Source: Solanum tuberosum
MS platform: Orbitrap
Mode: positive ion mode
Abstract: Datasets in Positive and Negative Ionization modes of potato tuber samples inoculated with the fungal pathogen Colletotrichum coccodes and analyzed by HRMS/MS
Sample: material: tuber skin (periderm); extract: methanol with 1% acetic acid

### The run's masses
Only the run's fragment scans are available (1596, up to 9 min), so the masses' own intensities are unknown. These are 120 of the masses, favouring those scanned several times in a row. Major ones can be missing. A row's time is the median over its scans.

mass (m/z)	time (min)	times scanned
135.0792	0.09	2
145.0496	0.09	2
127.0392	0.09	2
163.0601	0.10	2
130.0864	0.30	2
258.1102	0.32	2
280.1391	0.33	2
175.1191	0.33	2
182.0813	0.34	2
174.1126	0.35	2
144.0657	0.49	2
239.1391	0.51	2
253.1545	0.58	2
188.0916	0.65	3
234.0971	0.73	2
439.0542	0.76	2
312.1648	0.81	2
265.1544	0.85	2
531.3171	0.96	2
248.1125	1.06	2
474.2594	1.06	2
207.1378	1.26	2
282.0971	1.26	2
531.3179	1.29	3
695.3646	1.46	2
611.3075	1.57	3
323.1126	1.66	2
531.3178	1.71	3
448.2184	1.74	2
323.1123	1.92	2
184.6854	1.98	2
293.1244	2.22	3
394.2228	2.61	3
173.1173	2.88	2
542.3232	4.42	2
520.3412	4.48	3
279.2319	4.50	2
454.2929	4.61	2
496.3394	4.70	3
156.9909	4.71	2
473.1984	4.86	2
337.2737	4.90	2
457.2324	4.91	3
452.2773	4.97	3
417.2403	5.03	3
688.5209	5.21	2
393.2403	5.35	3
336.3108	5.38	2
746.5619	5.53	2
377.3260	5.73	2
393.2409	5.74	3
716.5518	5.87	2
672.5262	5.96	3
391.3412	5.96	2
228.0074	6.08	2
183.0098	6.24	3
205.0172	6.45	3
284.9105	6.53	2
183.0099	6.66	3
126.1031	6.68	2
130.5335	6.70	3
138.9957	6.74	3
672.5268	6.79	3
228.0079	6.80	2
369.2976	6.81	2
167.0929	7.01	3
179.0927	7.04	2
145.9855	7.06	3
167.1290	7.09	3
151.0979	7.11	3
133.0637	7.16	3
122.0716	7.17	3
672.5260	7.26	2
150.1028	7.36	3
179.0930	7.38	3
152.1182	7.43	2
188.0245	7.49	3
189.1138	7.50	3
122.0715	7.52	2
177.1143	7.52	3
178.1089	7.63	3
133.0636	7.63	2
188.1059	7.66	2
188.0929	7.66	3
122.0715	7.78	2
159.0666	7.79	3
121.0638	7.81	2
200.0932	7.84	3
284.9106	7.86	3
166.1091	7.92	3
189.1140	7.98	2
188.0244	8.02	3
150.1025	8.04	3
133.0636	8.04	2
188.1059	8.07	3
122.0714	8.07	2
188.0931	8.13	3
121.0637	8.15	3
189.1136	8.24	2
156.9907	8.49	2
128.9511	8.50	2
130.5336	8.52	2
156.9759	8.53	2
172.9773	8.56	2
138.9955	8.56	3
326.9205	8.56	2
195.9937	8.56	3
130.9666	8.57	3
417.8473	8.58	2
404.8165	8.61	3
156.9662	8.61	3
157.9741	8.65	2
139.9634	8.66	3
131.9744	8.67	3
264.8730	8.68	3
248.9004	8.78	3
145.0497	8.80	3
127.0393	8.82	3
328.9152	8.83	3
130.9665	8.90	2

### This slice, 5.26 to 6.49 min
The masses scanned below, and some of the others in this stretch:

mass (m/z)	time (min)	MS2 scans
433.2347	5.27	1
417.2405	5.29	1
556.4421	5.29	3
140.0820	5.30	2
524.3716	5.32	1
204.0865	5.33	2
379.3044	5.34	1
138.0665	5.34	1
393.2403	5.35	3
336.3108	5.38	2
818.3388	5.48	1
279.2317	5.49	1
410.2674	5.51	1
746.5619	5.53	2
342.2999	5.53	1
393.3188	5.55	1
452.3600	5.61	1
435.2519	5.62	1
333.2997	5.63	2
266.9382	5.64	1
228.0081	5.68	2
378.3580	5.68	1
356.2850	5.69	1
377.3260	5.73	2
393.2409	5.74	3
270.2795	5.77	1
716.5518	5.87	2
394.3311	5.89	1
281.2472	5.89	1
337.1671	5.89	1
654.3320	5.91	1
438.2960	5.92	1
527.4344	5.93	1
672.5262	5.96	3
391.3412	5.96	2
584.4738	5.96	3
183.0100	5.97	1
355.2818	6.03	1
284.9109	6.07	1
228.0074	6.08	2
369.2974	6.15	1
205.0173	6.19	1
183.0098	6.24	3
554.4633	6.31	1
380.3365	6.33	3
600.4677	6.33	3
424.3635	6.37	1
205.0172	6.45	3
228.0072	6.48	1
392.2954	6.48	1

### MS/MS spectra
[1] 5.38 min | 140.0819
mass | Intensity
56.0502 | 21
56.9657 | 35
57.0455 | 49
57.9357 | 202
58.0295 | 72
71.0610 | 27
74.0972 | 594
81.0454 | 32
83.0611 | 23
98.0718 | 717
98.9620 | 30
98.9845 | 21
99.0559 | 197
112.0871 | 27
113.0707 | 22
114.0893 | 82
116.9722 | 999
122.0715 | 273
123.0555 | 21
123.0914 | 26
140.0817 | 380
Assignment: C6H10N3O+; most likely C6H9N3O as [M+H]+. No structure assigned.

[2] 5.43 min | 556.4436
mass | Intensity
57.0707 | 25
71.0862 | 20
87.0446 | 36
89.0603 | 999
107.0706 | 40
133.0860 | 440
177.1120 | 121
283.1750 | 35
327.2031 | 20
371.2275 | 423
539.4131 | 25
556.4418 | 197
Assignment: [M+NH4]+ of C28H58O9; probably Octaethylene glycol monododecyl ether, CCCCCCCCCCCCOCCOCCOCCOCCOCCOCCOCCOCCO or a near isomer. Class: Organooxygen compounds.
Peaks:
- 556.4418: C28H62NO9+ precursor
- 371.2275: C16H35O9+
- 177.1120: C8H17O4+
- 133.0860: C6H13O3+
- 107.0706: C4H11O3+
- 89.0603: C4H9O2+

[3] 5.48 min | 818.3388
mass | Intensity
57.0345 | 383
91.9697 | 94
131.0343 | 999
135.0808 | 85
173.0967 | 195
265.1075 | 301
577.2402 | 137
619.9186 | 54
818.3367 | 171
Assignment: Low-mass fragments fit 135.0808 C9H11O+, 57.0345 C3H5O+.

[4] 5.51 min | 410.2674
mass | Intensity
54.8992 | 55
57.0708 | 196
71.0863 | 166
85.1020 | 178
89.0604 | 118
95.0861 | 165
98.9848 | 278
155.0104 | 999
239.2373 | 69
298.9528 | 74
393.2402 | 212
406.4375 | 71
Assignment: Tentatively CPA(16:0/0:0), CCCCCCCCCCCCCCCC(=O)OCC1COP(=O)(O)O1 or a related isomer (C19H37O6P, [M+NH4]+). Class: Glycerophospholipids.
Peaks:
- 393.2402: C19H38O6P+ (loss of NH3)
- 239.2373: C16H31O+
- 155.0104: C3H8O5P+
- 98.9848: H4O4P+
- 95.0861: C7H11+
- 89.0604: C4H9O2+
- 85.1020: C6H13+
- 71.0863: C5H11+
- 57.0708: C4H9+

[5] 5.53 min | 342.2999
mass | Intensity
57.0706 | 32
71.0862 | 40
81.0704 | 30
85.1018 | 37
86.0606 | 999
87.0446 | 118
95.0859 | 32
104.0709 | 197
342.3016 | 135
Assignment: Tentatively GABA-C16:0, CCCCCCCCCCCCCCCC(=O)NCCCC(=O)O or a related isomer (C20H39NO3, [M+H]+).
Peaks:
- 342.3016: C20H40NO3+ precursor
- 104.0709: C4H10NO2+
- 87.0446: C4H7O2+
- 86.0606: C4H8NO+
- 71.0862: C5H11+

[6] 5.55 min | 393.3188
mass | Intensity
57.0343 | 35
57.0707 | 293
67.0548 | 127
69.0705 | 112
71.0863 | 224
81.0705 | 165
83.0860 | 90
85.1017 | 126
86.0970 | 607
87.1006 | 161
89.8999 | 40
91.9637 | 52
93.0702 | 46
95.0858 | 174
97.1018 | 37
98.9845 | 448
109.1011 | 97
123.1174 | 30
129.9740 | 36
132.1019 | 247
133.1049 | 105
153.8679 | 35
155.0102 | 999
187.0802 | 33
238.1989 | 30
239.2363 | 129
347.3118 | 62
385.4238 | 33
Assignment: Tentative composition C24H42NO3+. The selected precursor is its M+1 isotope peak.

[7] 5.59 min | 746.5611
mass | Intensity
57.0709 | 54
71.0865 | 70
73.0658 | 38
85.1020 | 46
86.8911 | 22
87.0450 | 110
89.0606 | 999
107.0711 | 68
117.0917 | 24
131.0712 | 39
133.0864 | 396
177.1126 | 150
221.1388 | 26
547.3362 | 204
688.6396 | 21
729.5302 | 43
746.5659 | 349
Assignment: Tentative composition C37H80NO13+. Class: Organooxygen compounds.
Structure candidates for C37H76O13 [M+NH4]+, most likely first:
- CCCCCCCCCCCCCOCCOCCOCCOCCOCCOCCOCCOCCOCCOCCOCCOCCO: 0.16
- CCCCCCCCCCCC(C)OCCOCCOCCOCCOCCOCCOCCOCCOCCOCCOCCOCCO (in silico): 0.06
- other: 0.78
Peaks:
- 746.5659: C37H80NO13+ precursor
- 547.3362: C24H51O13+
- 177.1126: C8H17O4+
- 133.0864: C6H13O3+
- 107.0711: C4H11O3+
- 89.0606: C4H9O2+
- 87.0450: C4H7O2+
- 85.1020: C6H13+
- 71.0865: C5H11+
- 57.0709: C4H9+

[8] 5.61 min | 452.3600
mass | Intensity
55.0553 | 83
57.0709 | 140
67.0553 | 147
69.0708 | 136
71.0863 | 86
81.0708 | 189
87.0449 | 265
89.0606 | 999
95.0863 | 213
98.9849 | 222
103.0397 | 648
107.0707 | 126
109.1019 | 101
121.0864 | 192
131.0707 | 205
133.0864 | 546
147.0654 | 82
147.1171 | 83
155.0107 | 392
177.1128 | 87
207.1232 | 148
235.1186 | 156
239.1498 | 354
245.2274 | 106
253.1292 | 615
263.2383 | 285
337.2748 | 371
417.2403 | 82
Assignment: Low-mass fragments fit 147.1171 C11H15+, 133.0864 C6H13O3+, 131.0707 C6H11O3+, 121.0864 C5H13O3+, 109.1019 C8H13+, 107.0707 C4H11O3+, 103.0397 C4H7O3+, 95.0863 C7H11+, 89.0606 C4H9O2+, 87.0449 C4H7O2+, 81.0708 C6H9+, 71.0863 C5H11+, 69.0708 C5H9+, 67.0553 C5H7+, 57.0709 C4H9+. Commonly read as 133.0864 (polyethylene glycol unit), 89.0606 (polyethylene glycol unit), though other structures fit.

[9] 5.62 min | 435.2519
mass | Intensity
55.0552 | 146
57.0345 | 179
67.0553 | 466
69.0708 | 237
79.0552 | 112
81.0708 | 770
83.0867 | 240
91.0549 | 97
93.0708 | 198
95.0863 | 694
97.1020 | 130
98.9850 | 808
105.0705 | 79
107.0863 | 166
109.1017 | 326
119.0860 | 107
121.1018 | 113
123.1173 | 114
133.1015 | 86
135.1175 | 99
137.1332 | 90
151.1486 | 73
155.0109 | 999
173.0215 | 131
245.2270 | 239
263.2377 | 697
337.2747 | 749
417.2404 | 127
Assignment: A weak lead: LPA 18:2, C21H39O7P, [M+H]+.
Peaks:
- 417.2404: C21H38O6P+ (loss of H2O)
- 337.2747: C21H37O3+ (loss of H3PO4)
- 263.2377: C18H31O+
- 245.2270: C18H29+
- 173.0215: C3H10O6P+
- 155.0109: C3H8O5P+
- 151.1486: C11H19+
- 137.1332: C10H17+
- 135.1175: C10H15+
- 133.1015: C10H13+
- 123.1173: C9H15+
- 121.1018: C9H13+
- 119.0860: C9H11+
- 109.1017: C8H13+
- 107.0863: C8H11+
- 105.0705: C8H9+
- 98.9850: H4O4P+
- 97.1020: C7H13+
- 95.0863: C7H11+
- 93.0708: C7H9+
- 91.0549: C7H7+
- 81.0708: C6H9+
- 79.0552: C6H7+
- 69.0708: C5H9+
- 67.0553: C5H7+
- 57.0345: C3H5O+
- 55.0552: C4H7+

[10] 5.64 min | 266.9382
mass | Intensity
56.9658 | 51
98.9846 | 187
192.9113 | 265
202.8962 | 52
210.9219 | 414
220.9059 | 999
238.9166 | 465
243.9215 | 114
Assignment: Likely inorganic or metal-containing ion.

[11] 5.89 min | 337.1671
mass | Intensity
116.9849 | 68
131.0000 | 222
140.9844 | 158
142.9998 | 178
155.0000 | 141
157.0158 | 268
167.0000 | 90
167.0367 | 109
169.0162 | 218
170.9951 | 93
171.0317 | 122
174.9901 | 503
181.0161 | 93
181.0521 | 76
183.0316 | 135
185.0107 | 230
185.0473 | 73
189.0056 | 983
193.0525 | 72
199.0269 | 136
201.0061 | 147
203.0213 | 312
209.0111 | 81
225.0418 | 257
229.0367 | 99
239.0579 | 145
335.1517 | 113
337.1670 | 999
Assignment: Likely metal adduct ion.

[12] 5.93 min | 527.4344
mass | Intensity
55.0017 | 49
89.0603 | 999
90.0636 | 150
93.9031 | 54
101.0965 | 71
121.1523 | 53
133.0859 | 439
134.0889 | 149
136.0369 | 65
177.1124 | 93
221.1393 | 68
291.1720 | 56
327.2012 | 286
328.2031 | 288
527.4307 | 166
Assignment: C27H60NO8+; most likely C27H56O8 as [M+NH4]+. No structure assigned. Class: Organooxygen compounds. The selected precursor is its M+1 isotope peak.

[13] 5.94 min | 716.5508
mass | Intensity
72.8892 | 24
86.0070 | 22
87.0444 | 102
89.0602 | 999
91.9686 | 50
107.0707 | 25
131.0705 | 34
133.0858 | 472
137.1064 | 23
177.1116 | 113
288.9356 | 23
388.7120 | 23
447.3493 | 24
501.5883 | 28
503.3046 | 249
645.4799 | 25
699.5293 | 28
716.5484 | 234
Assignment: C36H78NO12+; most likely C36H74O12 as [M+NH4]+. No structure assigned.
Structure candidates for C36H74O12 [M+NH4]+, most likely first:
- CCCCCCCCCCCCCCOCCOCCOCCOCCOCCOCCOCCOCCOCCOCCOCCO: 0.46
- other: 0.54
Peaks:
- 716.5484: C36H78NO12+ precursor
- 503.3046: C22H47O12+
- 177.1116: C8H17O4+
- 133.0858: C6H13O3+
- 89.0602: C4H9O2+
- 87.0444: C4H7O2+

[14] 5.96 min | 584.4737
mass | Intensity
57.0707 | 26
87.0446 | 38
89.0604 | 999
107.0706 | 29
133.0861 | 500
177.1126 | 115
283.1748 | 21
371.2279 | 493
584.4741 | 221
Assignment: Tentatively CCCCCCCCCCCCCCOCCOCCOCCOCCOCCOCCOCCOCCO or a related isomer (C30H62O9, [M+NH4]+).
Peaks:
- 584.4741: C30H66NO9+ precursor
- 371.2279: C16H35O9+
- 177.1126: C8H17O4+
- 133.0861: C6H13O3+
- 89.0604: C4H9O2+

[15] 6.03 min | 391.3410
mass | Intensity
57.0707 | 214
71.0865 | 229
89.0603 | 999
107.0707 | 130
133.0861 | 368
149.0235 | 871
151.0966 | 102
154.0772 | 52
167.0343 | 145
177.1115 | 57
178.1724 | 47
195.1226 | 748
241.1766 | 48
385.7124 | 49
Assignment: Tentatively 2-[2-[2-(2-tetradecoxyethoxy)ethoxy]ethoxy]ethanol, CCCCCCCCCCCCCCOCCOCCOCCOCCO or a related isomer (C22H46O5, [M+H]+). Class: Organooxygen compounds.
Peaks:
- 195.1226: C8H19O5+
- 151.0966: C6H15O4+
- 107.0707: C4H11O3+
- 71.0865: C5H11+
- 57.0707: C4H9+

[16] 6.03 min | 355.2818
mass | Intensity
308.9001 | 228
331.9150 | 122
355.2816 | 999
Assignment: Tentative composition C19H40NaO4+. This ion alone may not settle the call.

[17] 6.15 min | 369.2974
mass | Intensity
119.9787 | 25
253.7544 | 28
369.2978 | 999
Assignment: The ion is C20H42NaO4+. This ion alone may not settle the call.

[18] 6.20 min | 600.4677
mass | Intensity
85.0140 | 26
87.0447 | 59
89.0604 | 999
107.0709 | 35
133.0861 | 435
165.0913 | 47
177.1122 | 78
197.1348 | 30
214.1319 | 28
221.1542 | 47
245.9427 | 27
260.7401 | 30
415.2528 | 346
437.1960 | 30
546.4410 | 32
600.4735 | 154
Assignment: [M+NH4]+ of C30H62O10; probably Polidocanol, CCCCCCCCCCCCOCCOCCOCCOCCOCCOCCOCCOCCOCCO or a near isomer. Class: Organooxygen compounds.
Peaks:
- 600.4735: C30H66NO10+ precursor
- 415.2528: C18H39O10+
- 221.1542: C14H21O2+
- 177.1122: C8H17O4+
- 165.0913: C10H13O2+
- 133.0861: C6H13O3+
- 89.0604: C4H9O2+
- 87.0447: C4H7O2+

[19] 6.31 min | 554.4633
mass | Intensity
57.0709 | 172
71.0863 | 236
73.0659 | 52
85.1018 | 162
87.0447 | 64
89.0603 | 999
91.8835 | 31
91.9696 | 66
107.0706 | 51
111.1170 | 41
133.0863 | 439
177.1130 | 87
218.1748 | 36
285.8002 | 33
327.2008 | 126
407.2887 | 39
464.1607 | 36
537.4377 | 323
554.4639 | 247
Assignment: Tentatively CCCCCCCCCCCCCCCOCCOCCOCCOCCOCCOCCOCCO or a related isomer (C29H60O8, [M+NH4]+). Class: Organooxygen compounds.
Peaks:
- 554.4639: C29H64NO8+ precursor
- 537.4377: C29H61O8+ (loss of NH3)
- 327.2008: C14H31O8+
- 111.1170: C8H15+
- 107.0706: C4H11O3+
- 87.0447: C4H7O2+
- 85.1018: C6H13+
- 73.0659: C4H9O+
- 71.0863: C5H11+
- 57.0709: C4H9+

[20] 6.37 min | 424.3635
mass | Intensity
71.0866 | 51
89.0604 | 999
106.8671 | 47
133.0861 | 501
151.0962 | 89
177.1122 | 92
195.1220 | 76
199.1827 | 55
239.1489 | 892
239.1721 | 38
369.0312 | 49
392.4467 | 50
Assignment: [M+NH4]+ of C22H46O6; probably Laureth-5, CCCCCCCCCCCCOCCOCCOCCOCCOCCO or a near isomer. Class: Organooxygen compounds.
Structure candidates for C22H46O6 [M+NH4]+, most likely first:
- Laureth-5, CCCCCCCCCCCCOCCOCCOCCOCCOCCO: 0.48
- CCCCCCCCCCC(C)OCCOCCOCCOCCOCCO: 0.17
- CCCCCCCCCC(CC)OCCOCCOCCOCCOCCO: 0.09
- CCCCCCCC(CCCC)OCCOCCOCCOCCOCCO: 0.04
- other: 0.22
Peaks:
- 239.1489: C10H23O6+
- 195.1220: C8H19O5+
- 151.0962: C6H15O4+
- 71.0866: C5H11+

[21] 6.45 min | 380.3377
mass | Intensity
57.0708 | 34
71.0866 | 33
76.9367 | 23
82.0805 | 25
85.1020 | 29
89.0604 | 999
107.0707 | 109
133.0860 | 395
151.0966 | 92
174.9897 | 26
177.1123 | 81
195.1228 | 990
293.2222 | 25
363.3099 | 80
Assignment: Tentatively 3,6,9,12-Tetraoxatetracosan-1-ol, CCCCCCCCCCCCOCCOCCOCCOCCO or a related isomer (C20H42O5, [M+NH4]+).
Peaks:
- 363.3099: C20H43O5+ (loss of NH3)
- 195.1228: C8H19O5+
- 151.0966: C6H15O4+
- 107.0707: C4H11O3+

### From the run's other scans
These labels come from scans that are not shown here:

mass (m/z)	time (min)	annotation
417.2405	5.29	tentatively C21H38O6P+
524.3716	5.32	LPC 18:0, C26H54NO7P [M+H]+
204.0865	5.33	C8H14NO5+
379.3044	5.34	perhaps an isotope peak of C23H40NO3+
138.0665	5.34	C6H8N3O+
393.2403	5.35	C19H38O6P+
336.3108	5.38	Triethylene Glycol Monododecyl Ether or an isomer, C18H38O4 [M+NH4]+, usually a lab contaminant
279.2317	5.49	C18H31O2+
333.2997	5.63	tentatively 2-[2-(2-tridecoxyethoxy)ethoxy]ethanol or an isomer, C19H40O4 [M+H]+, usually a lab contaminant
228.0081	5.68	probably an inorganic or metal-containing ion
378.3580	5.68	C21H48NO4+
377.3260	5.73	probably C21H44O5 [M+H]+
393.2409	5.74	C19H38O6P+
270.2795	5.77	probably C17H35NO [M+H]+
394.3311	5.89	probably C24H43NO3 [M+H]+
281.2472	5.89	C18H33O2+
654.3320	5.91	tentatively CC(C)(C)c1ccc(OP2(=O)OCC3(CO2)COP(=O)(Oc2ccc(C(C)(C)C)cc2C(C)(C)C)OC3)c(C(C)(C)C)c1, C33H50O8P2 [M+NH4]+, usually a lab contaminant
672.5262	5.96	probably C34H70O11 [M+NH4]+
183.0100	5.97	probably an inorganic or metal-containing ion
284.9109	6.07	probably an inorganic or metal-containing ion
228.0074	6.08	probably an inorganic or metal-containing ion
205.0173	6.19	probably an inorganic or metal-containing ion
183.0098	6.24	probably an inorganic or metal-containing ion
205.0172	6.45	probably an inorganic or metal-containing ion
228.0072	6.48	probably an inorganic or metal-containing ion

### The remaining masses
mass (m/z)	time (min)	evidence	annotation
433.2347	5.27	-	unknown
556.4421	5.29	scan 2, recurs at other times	likely Octaethylene glycol monododecyl ether or an isomer, C28H58O9 [M+NH4]+, usually a lab contaminant (perhaps background, or a peak's tail)
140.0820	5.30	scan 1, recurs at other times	probably C6H9N3O [M+H]+ (perhaps background, or a peak's tail)
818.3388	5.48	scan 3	unknown
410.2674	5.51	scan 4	tentatively CPA(16:0/0:0) or an isomer, C19H37O6P [M+NH4]+
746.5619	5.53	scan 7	tentatively C37H80NO13+
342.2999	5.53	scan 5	tentatively GABA-C16:0 or an isomer, C20H39NO3 [M+H]+
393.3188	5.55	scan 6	perhaps an isotope peak of C24H42NO3+
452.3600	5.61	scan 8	unknown
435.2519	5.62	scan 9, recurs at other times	tentatively LPA 18:2, C21H39O7P [M+H]+ (perhaps background, or a peak's tail)
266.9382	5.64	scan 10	probably an inorganic or metal-containing ion
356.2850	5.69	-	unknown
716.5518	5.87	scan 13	probably C36H74O12 [M+NH4]+
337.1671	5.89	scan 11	probably a metal adduct ion
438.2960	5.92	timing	probably [M+2Na-H]+ of the molecule that gives 394.3311 (C24H43NO3)
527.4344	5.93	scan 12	perhaps an isotope peak of C27H60NO8+
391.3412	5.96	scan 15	tentatively 2-[2-[2-(2-tetradecoxyethoxy)ethoxy]ethoxy]ethanol or an isomer, C22H46O5 [M+H]+, usually a lab contaminant
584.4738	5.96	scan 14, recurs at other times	tentatively CCCCCCCCCCCCCCOCCOCCOCCOCCOCCOCCOCCOCCO or an isomer, C30H62O9 [M+NH4]+, usually a lab contaminant (perhaps background, or a peak's tail)
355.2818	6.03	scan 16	tentatively C19H40NaO4+
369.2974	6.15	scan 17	probably C20H42NaO4+
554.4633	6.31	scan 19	tentatively CCCCCCCCCCCCCCCOCCOCCOCCOCCOCCOCCOCCO or an isomer, C29H60O8 [M+NH4]+, usually a lab contaminant
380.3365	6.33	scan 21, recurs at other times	tentatively 3,6,9,12-Tetraoxatetracosan-1-ol or an isomer, C20H42O5 [M+NH4]+, usually a lab contaminant (perhaps background, or a peak's tail)
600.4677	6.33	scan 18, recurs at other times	likely Polidocanol or an isomer, C30H62O10 [M+NH4]+, usually a lab contaminant (perhaps background, or a peak's tail)
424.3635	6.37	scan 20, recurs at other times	likely Laureth-5 or an isomer, C22H46O6 [M+NH4]+, usually a lab contaminant (perhaps background, or a peak's tail)
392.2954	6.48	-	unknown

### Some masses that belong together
- At 5.89 min, 2 masses probably come from one molecule, C24H43NO3: 394.3311 [M+H]+ and 438.2960 [M+2Na-H]+.